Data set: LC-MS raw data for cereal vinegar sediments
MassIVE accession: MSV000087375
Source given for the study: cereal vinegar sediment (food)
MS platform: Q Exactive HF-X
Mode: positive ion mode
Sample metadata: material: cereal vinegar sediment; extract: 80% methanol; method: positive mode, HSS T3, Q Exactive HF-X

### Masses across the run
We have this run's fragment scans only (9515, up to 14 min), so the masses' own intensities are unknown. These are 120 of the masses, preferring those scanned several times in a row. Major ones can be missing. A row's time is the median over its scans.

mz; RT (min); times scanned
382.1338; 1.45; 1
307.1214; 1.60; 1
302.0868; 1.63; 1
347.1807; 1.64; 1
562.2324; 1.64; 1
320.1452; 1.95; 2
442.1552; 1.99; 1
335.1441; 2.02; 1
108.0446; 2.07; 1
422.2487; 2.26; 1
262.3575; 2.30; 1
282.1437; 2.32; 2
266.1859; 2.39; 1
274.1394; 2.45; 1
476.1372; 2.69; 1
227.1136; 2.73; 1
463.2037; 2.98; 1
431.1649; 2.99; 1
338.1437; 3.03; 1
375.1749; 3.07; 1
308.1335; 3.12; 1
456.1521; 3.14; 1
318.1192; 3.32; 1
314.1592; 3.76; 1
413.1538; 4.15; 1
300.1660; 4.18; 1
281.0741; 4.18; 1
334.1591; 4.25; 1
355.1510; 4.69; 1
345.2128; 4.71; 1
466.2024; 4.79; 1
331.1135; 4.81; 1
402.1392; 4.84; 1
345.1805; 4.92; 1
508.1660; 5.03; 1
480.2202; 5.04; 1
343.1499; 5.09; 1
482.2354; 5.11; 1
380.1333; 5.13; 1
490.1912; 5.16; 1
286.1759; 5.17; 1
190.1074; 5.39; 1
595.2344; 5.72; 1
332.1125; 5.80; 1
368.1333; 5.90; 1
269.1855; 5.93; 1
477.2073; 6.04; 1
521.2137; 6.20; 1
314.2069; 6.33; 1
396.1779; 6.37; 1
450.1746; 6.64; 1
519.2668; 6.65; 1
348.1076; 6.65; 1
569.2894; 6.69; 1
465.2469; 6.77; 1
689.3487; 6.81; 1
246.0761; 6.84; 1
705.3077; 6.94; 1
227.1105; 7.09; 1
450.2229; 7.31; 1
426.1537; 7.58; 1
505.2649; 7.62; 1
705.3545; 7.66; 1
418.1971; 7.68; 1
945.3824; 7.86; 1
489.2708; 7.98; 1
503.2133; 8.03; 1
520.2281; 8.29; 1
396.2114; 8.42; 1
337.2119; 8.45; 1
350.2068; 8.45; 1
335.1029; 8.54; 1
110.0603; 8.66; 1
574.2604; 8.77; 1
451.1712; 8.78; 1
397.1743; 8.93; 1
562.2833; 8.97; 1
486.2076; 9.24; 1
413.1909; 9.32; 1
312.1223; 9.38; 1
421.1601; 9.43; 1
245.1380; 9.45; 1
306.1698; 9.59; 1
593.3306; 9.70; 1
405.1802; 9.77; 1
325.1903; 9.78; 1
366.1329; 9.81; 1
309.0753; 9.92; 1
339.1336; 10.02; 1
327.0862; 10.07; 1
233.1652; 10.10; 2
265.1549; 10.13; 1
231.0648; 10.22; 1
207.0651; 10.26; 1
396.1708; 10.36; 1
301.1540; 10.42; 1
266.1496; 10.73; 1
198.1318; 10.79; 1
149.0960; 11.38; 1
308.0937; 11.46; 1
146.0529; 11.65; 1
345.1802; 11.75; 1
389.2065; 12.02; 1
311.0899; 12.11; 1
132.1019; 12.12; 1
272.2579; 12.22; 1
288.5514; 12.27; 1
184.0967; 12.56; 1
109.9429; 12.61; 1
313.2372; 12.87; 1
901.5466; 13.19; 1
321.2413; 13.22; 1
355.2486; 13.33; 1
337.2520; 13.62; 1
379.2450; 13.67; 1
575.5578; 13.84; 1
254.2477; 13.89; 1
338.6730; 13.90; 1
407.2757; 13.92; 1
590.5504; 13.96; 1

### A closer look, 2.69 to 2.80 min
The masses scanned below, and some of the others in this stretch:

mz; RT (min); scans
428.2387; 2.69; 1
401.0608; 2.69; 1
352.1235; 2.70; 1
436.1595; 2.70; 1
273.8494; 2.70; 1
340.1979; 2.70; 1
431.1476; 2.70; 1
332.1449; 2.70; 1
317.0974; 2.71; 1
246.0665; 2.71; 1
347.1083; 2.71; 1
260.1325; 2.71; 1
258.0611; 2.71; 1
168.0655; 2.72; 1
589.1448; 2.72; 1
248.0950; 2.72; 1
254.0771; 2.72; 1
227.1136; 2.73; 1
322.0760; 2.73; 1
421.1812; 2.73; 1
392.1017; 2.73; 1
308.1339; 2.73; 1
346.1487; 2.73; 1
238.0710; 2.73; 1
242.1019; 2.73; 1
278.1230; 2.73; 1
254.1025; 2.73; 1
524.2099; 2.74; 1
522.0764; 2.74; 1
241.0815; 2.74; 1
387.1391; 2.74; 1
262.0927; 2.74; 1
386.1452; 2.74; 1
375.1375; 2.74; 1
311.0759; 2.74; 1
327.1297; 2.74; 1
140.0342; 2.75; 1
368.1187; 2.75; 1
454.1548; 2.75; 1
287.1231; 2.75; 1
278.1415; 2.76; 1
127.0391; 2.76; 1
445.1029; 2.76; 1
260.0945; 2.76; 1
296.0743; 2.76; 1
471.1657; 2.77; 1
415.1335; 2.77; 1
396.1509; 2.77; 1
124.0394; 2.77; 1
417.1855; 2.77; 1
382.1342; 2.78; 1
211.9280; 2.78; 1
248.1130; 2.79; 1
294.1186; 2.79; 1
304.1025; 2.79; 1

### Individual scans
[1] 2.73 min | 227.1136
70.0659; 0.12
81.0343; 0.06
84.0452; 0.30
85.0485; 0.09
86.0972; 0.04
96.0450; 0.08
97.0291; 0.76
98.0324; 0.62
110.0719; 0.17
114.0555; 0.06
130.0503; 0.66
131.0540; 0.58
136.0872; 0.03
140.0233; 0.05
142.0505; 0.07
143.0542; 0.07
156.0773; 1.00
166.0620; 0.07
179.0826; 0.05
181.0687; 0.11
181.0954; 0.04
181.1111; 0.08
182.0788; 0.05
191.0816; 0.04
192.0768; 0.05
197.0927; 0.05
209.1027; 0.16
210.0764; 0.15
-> [M+H]+ of C9H14N4O3; a weak lead is Alanylhistidine, CC(N)C(=O)NC(Cc1cnc[nH]1)C(=O)O or something close to it. (p = 0.50). Class: Carboxylic acids and derivatives.
Annotated peaks: m/z 70.0659 C4H8N+ | m/z 81.0343 C5H5O+ | m/z 84.0452 C4H6NO+ | m/z 96.0450 C5H6NO+ | m/z 97.0291 C5H5O2+ | m/z 110.0719 C5H8N3+ | m/z 114.0555 C5H8NO2+ | m/z 130.0503 C5H8NO3+ (loss of C4H7N3) | m/z 142.0505 C6H8NO3+ (loss of C3H7N3) | m/z 156.0773 C6H10N3O2+ (loss of C3H5NO) | m/z 166.0620 C7H8N3O2+ (loss of C2H7NO) | m/z 192.0768 C9H10N3O2+ (loss of H2O + NH3)
Chance of each structure for C9H14N4O3 [M+H]+: 0.16 Alanylhistidine, CC(N)C(=O)NC(Cc1cnc[nH]1)C(=O)O | 0.84 something else

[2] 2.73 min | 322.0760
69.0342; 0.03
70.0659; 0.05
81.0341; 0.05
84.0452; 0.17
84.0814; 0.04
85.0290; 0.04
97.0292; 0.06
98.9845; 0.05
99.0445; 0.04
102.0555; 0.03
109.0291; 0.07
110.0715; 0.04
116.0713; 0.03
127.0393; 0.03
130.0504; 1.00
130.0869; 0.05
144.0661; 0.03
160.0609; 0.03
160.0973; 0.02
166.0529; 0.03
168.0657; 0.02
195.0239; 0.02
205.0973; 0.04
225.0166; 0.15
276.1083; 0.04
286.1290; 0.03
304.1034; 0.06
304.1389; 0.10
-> Fragments with one fitting formula: 130.0504 C5H8NO3+, 109.0291 C6H5O2+, 97.0292 C5H5O2+, 84.0452 C4H6NO+, 70.0659 C4H8N+. Possible markers: 84.0452 (glutamate or glutamine fragment).

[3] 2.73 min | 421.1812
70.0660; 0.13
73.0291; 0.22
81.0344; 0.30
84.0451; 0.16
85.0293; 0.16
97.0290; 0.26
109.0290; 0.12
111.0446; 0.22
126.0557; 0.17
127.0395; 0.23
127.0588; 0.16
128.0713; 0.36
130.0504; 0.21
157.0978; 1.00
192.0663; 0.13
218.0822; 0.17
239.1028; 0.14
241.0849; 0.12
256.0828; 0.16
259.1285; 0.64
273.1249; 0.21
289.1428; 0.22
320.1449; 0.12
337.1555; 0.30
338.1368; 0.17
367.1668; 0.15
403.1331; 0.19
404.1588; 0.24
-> Fragments with one fitting formula: 157.0978 C7H13N2O2+, 130.0504 C5H8NO3+, 128.0713 C6H10NO2+, 127.0395 C6H7O3+, 126.0557 C6H8NO2+, 111.0446 C6H7O2+, 109.0290 C6H5O2+, 97.0290 C5H5O2+, 85.0293 C4H5O2+, 84.0451 C4H6NO+, 81.0344 C5H5O+, 73.0291 C3H5O2+, 70.0660 C4H8N+. Possible markers: 84.0451 (glutamate or glutamine fragment).

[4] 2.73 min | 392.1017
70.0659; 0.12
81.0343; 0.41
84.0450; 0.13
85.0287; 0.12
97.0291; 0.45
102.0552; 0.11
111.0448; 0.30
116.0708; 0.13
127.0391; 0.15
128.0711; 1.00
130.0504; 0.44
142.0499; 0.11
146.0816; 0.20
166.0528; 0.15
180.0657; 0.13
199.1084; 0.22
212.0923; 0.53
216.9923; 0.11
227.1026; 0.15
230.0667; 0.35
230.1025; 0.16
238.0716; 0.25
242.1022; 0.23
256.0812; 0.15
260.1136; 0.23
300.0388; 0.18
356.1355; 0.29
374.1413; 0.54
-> Fragments with one fitting formula: 146.0816 C6H12NO3+, 130.0504 C5H8NO3+, 128.0711 C6H10NO2+, 127.0391 C6H7O3+, 116.0708 C5H10NO2+, 111.0448 C6H7O2+, 102.0552 C4H8NO2+, 97.0291 C5H5O2+, 85.0287 C4H5O2+, 84.0450 C4H6NO+, 81.0343 C5H5O+, 70.0659 C4H8N+.

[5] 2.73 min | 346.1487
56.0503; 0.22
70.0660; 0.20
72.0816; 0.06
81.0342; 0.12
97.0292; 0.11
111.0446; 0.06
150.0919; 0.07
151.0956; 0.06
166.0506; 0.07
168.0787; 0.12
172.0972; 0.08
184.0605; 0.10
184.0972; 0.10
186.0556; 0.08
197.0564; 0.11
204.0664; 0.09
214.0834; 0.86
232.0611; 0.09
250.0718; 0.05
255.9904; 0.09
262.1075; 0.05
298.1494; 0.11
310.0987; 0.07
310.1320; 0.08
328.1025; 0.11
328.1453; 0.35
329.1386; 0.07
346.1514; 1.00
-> Precursor loses C6H10O5 to 184.0972. Fragments with one fitting formula: 150.0919 C9H12NO+, 111.0446 C6H7O2+, 97.0292 C5H5O2+, 81.0342 C5H5O+, 72.0816 C4H10N+, 70.0660 C4H8N+, 56.0503 C3H6N+. Possible markers: 70.0660 (proline immonium).

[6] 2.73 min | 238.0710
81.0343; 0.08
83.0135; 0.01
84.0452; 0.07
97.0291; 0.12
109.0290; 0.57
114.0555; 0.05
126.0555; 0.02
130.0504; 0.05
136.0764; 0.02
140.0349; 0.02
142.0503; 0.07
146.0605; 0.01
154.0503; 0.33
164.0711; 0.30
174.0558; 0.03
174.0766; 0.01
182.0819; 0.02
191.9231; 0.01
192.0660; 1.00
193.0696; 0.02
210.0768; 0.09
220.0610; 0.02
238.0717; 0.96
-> The ion is C11H12NO5+. (p = 1.00). Class: Carboxylic acids and derivatives.
Annotated peaks: m/z 81.0343 C5H5O+ | m/z 84.0452 C4H6NO+ | m/z 97.0291 C5H5O2+ | m/z 109.0290 C6H5O2+ | m/z 114.0555 C5H8NO2+ | m/z 130.0504 C5H8NO3+ | m/z 142.0503 C6H8NO3+ (loss of C5H4O2) | m/z 154.0503 C7H8NO3+ (loss of C4H4O2) | m/z 164.0711 C9H10NO2+ (loss of C2H2O3) | m/z 192.0660 C10H10NO3+ (loss of CH2O2) | m/z 210.0768 C10H12NO4+ (loss of CO) | m/z 238.0717 C11H12NO5+ precursor

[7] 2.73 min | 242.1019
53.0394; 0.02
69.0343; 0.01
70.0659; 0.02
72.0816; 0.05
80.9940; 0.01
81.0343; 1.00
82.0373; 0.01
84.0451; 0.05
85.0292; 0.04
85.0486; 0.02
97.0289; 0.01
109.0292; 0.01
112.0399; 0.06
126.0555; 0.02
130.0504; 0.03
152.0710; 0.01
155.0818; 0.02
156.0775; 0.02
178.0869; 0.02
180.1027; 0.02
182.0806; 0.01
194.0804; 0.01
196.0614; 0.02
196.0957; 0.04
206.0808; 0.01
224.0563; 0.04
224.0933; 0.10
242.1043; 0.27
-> The ion is C11H16NO5+. (p = 1.00).
Annotated peaks: m/z 72.0816 C4H10N+ | m/z 81.0343 C5H5O+ | m/z 84.0451 C4H6NO+ | m/z 85.0292 C4H5O2+ | m/z 112.0399 C5H6NO2+ | m/z 224.0933 C11H14NO4+ (loss of H2O) | m/z 242.1043 C11H16NO5+ precursor

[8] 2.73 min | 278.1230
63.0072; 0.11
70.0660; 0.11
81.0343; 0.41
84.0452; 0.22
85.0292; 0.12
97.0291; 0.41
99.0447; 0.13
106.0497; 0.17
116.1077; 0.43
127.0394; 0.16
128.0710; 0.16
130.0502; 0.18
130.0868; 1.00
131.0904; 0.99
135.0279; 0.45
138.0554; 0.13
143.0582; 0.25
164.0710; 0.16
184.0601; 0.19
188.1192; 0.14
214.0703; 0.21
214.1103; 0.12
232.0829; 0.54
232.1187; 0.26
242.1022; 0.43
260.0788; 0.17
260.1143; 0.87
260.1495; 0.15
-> Likely formula C11H19NO7 ([M+H]+, ion C11H20NO7+). (p = 0.91).
Annotated peaks: m/z 63.0072 CH3O3+ | m/z 70.0660 C4H8N+ | m/z 81.0343 C5H5O+ | m/z 84.0452 C4H6NO+ | m/z 85.0292 C4H5O2+ | m/z 97.0291 C5H5O2+ | m/z 99.0447 C5H7O2+ | m/z 106.0497 C3H8NO3+ | m/z 116.1077 C6H14NO+ | m/z 127.0394 C6H7O3+ | m/z 128.0710 C6H10NO2+ | m/z 130.0502 C5H8NO3+ | m/z 130.0868 C6H12NO2+ | m/z 138.0554 C7H8NO2+ | m/z 164.0710 C9H10NO2+ | m/z 232.0829 C9H14NO6+ (loss of C2H6O) | m/z 232.1187 C10H18NO5+ (loss of CH2O2) | m/z 260.1143 C11H18NO6+ (loss of H2O)

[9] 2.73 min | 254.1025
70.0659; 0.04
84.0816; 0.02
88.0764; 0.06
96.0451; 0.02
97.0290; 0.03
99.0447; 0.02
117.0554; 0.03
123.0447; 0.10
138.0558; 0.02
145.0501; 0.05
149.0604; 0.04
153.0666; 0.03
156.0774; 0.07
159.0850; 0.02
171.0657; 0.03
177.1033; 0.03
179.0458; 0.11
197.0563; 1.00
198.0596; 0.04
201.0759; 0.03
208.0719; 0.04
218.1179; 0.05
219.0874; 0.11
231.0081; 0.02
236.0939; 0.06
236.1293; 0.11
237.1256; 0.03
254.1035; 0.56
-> Ion formula probably C12H16NO5+. This scan alone may not settle the call. Much of the strong signal is not assigned to this ion.

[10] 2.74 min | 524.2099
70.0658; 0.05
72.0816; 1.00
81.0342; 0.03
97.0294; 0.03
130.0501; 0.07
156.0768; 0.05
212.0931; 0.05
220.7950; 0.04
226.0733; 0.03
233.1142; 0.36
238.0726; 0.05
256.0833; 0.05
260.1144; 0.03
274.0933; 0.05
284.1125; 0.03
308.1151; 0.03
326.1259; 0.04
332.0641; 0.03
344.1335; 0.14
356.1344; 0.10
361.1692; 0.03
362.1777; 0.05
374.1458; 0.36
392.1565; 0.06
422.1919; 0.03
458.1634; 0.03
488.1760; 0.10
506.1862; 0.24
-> Fragments with one fitting formula: 130.0501 C5H8NO3+, 72.0816 C4H10N+, 70.0658 C4H8N+.

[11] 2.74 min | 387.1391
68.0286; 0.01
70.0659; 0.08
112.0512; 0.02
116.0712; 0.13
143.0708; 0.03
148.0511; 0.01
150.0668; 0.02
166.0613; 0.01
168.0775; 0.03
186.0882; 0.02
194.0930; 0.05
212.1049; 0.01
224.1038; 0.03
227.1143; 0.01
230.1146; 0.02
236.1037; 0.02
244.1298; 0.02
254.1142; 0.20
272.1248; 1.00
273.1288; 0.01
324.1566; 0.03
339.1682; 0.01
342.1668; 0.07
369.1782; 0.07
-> Fragments with one fitting formula: 116.0712 C5H10NO2+, 70.0659 C4H8N+.

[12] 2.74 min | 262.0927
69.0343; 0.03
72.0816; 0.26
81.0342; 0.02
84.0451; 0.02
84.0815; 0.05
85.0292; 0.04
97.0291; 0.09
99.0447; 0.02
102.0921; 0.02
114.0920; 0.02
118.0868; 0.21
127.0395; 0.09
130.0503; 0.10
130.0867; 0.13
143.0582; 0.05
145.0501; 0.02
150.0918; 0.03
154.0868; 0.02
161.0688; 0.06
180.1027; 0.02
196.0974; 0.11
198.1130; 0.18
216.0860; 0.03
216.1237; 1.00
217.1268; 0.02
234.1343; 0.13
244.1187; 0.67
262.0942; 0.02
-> Ion formula probably C10H16NO7+. This ion alone may not settle the call. Much of the strong signal is not assigned to this ion.

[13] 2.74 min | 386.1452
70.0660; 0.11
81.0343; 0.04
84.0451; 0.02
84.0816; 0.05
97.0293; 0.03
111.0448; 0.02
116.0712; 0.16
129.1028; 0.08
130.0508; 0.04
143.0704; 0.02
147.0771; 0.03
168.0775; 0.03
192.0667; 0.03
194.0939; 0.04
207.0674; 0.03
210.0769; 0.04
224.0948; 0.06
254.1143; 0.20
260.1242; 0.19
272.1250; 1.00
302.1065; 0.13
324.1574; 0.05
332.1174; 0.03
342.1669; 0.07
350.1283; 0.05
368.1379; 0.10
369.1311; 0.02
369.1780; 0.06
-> Fragments with one fitting formula: 129.1028 C6H13N2O+, 116.0712 C5H10NO2+, 70.0660 C4H8N+. Candidate ion formulas, none certain: C18H20N5O5+ 0.24.

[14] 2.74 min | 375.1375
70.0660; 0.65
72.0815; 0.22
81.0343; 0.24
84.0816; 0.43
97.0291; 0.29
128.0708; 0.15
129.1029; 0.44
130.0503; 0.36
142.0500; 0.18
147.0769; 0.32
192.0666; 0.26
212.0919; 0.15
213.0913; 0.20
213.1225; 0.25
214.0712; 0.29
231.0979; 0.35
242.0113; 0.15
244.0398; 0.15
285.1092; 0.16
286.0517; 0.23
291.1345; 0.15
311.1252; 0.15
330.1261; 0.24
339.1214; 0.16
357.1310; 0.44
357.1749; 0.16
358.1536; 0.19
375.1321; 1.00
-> Fragments with one fitting formula: 147.0769 C5H11N2O3+, 142.0500 C6H8NO3+, 130.0503 C5H8NO3+, 129.1029 C6H13N2O+, 128.0708 C6H10NO2+, 97.0291 C5H5O2+, 84.0816 C5H10N+, 81.0343 C5H5O+, 72.0815 C4H10N+, 70.0660 C4H8N+. Possible markers: 84.0816 (lysine or pipecolate immonium), 70.0660 (proline immonium).

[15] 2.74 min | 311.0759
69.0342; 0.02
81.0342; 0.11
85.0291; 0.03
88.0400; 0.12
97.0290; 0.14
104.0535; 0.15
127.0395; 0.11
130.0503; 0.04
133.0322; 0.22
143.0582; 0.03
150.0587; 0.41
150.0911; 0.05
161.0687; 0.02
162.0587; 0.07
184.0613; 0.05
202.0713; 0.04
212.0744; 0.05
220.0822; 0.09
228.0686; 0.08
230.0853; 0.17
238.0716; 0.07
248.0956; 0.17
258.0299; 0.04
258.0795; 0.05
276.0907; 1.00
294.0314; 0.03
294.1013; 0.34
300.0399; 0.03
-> Fragments with one fitting formula: 127.0395 C6H7O3+, 97.0290 C5H5O2+, 88.0400 C3H6NO2+, 81.0342 C5H5O+.

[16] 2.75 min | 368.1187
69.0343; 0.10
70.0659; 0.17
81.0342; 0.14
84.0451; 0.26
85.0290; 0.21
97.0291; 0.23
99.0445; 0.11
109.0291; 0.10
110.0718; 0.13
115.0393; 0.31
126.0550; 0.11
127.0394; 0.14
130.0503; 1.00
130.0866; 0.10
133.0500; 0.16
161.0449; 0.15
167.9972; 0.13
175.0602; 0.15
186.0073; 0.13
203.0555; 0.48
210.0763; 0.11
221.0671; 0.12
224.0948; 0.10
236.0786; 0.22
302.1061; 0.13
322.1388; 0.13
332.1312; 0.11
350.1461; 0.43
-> Ion formula probably C13H22NO11+. (p = 0.51).
Annotated peaks: m/z 69.0343 C4H5O+ | m/z 70.0659 C4H8N+ | m/z 81.0342 C5H5O+ | m/z 84.0451 C4H6NO+ | m/z 85.0290 C4H5O2+ | m/z 97.0291 C5H5O2+ | m/z 99.0445 C5H7O2+ | m/z 109.0291 C6H5O2+ | m/z 115.0393 C5H7O3+ | m/z 126.0550 C6H8NO2+ | m/z 127.0394 C6H7O3+ | m/z 130.0503 C5H8NO3+ | m/z 130.0866 C6H12NO2+ | m/z 133.0500 C5H9O4+ | m/z 161.0449 C6H9O5+ | m/z 175.0602 C7H11O5+ | m/z 203.0555 C8H11O6+ | m/z 210.0763 C10H12NO4+ | m/z 221.0671 C8H13O7+

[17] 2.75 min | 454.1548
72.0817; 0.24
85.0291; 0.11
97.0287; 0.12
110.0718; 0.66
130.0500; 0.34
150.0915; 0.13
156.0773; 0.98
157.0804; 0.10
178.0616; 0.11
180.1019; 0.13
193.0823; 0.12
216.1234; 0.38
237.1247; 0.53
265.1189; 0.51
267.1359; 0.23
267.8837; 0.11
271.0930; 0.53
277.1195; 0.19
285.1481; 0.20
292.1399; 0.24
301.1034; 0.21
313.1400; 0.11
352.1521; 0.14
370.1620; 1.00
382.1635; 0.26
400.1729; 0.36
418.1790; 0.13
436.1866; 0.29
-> Ion formula probably C17H28NO13+. This ion alone may not settle the call.

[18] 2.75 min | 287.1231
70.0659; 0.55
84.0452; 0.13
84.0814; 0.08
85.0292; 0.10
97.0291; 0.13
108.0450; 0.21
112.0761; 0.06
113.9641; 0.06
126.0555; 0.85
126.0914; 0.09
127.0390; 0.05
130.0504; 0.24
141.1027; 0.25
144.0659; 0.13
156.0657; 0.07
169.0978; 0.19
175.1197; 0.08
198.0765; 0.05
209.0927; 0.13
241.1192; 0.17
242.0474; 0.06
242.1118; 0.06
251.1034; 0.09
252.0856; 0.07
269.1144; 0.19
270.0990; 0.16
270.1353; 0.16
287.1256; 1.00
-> Ion formula probably C12H19N2O6+. This ion alone may not settle the call. (p = 0.71).
Annotated peaks: m/z 70.0659 C4H8N+ | m/z 84.0452 C4H6NO+ | m/z 84.0814 C5H10N+ | m/z 85.0292 C4H5O2+ | m/z 97.0291 C5H5O2+ | m/z 108.0450 C6H6NO+ | m/z 112.0761 C6H10NO+ | m/z 126.0555 C6H8NO2+ | m/z 126.0914 C7H12NO+ | m/z 127.0390 C6H7O3+ | m/z 130.0504 C5H8NO3+ | m/z 141.1027 C7H13N2O+ | m/z 144.0659 C6H10NO3+ | m/z 156.0657 C7H10NO3+ | m/z 169.0978 C8H13N2O2+ | m/z 198.0765 C9H12NO4+ (loss of C3H7NO2) | m/z 209.0927 C10H13N2O3+ (loss of C2H6O3) | m/z 241.1192 C11H17N2O4+ (loss of CH2O2) | m/z 251.1034 C12H15N2O4+ (loss of 2 H2O) | m/z 269.1144 C12H17N2O5+ (loss of H2O) | m/z 270.0990 C12H16NO6+ (loss of NH3) | m/z 287.1256 C12H19N2O6+ precursor

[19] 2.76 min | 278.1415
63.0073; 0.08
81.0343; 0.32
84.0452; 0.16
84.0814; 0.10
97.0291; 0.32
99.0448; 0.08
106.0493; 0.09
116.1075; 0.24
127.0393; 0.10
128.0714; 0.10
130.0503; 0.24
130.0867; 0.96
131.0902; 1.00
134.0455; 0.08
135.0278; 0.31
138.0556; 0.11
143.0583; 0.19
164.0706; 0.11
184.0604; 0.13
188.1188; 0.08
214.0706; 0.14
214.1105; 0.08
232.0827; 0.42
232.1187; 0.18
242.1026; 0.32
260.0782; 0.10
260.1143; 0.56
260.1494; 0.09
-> Fragments with one fitting formula: 130.0867 C6H12NO2+, 130.0503 C5H8NO3+, 128.0714 C6H10NO2+, 116.1075 C6H14NO+, 99.0448 C5H7O2+, 84.0814 C5H10N+, 84.0452 C4H6NO+. Possible markers: 84.0452 (glutamate or glutamine fragment).

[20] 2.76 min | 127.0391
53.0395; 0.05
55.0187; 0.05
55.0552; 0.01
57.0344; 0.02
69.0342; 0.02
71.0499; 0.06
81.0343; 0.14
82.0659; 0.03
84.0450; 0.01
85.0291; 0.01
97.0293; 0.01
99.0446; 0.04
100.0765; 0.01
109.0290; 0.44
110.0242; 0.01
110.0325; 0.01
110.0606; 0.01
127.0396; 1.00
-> The ion is C6H7O3+. (p = 1.00).
Annotated peaks: m/z 53.0395 C4H5+ (loss of C2H2O3) | m/z 55.0187 C3H3O+ (loss of C3H4O2) | m/z 57.0344 C3H5O+ (loss of C3H2O2) | m/z 71.0499 C4H7O+ (loss of C2O2) | m/z 81.0343 C5H5O+ (loss of CH2O2) | m/z 99.0446 C5H7O2+ (loss of CO) | m/z 109.0290 C6H5O2+ (loss of H2O) | m/z 127.0396 C6H7O3+ precursor

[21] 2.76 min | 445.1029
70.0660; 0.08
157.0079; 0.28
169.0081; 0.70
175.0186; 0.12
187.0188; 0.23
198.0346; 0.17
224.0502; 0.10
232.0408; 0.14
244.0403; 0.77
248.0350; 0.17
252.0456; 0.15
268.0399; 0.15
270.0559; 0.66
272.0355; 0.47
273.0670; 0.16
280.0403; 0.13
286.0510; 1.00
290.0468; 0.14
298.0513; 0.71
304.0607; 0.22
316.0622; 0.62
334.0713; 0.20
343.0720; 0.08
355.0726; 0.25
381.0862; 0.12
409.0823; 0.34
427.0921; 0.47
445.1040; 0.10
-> Precursor loses C5H7NO3 to 316.0622. Fragments with one fitting formula: 70.0660 C4H8N+.

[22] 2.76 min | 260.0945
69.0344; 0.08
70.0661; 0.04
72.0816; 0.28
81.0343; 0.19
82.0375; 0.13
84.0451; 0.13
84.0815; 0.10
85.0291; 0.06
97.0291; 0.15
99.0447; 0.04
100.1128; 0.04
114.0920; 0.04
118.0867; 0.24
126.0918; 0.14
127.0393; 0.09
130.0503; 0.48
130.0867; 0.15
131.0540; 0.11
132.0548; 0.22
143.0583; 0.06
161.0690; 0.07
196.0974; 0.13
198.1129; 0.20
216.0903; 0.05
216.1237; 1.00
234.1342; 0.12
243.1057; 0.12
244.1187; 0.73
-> Fragments with one fitting formula: 130.0867 C6H12NO2+, 130.0503 C5H8NO3+, 127.0393 C6H7O3+, 126.0918 C7H12NO+, 118.0867 C5H12NO2+, 97.0291 C5H5O2+, 85.0291 C4H5O2+, 84.0815 C5H10N+, 84.0451 C4H6NO+, 81.0343 C5H5O+, 72.0816 C4H10N+, 69.0344 C4H5O+.

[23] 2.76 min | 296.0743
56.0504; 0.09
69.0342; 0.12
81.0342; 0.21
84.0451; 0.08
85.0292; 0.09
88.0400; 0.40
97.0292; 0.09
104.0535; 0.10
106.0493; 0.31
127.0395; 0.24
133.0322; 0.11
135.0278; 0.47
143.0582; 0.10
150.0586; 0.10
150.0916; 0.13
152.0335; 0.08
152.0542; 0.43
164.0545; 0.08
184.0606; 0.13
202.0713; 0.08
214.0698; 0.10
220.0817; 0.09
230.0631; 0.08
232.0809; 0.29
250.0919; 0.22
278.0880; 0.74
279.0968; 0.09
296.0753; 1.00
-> Ion formula probably C11H15NNaO7+. This ion alone may not settle the call.

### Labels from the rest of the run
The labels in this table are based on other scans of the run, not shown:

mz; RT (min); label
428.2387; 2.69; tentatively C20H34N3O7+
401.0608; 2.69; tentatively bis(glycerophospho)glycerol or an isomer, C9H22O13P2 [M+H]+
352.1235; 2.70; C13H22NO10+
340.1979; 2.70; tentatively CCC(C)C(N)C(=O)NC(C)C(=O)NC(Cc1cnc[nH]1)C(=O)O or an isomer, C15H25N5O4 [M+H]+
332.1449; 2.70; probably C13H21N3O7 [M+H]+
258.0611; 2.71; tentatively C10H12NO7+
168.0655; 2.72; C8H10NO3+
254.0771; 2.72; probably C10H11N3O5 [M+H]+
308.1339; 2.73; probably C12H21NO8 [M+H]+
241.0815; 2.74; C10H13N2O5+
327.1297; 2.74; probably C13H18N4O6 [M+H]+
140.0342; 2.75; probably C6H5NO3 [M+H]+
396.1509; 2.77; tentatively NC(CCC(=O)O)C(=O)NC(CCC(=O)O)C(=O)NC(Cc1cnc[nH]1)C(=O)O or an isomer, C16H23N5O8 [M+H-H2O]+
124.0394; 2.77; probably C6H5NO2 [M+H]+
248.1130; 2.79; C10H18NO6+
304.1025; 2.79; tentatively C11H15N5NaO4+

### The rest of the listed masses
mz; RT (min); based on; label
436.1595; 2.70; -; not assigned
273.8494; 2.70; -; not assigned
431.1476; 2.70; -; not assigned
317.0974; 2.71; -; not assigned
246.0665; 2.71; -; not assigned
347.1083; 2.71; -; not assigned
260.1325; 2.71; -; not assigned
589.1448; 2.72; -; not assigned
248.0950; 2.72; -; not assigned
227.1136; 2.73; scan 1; tentatively Alanylhistidine or an isomer, C9H14N4O3 [M+H]+
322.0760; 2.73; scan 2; not assigned
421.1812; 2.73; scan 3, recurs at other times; not assigned (perhaps background, or a peak's tail)
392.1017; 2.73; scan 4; not assigned
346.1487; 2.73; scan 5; not assigned
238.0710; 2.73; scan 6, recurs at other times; C11H12NO5+ (perhaps background, or a peak's tail)
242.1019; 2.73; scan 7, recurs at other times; C11H16NO5+ (perhaps background, or a peak's tail)
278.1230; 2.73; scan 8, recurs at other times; probably C11H19NO7 [M+H]+ (perhaps background, or a peak's tail)
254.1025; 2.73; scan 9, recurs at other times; tentatively C12H16NO5+ (the spectrum may be mixed) (perhaps background, or a peak's tail)
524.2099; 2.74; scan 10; not assigned
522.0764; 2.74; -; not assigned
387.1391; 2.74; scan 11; not assigned
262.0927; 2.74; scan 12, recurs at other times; tentatively C10H16NO7+ (the spectrum may be mixed) (perhaps background, or a peak's tail)
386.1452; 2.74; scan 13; not assigned
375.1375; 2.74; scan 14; not assigned
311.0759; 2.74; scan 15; not assigned
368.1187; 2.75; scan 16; tentatively C13H22NO11+
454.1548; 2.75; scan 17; tentatively C17H28NO13+
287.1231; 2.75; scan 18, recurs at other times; tentatively C12H19N2O6+ (perhaps background, or a peak's tail)
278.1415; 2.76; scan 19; not assigned
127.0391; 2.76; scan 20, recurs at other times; C6H7O3+ (perhaps background, or a peak's tail)
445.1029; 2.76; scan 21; not assigned
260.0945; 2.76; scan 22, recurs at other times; not assigned (perhaps background, or a peak's tail)
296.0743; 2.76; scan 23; tentatively C11H15NNaO7+
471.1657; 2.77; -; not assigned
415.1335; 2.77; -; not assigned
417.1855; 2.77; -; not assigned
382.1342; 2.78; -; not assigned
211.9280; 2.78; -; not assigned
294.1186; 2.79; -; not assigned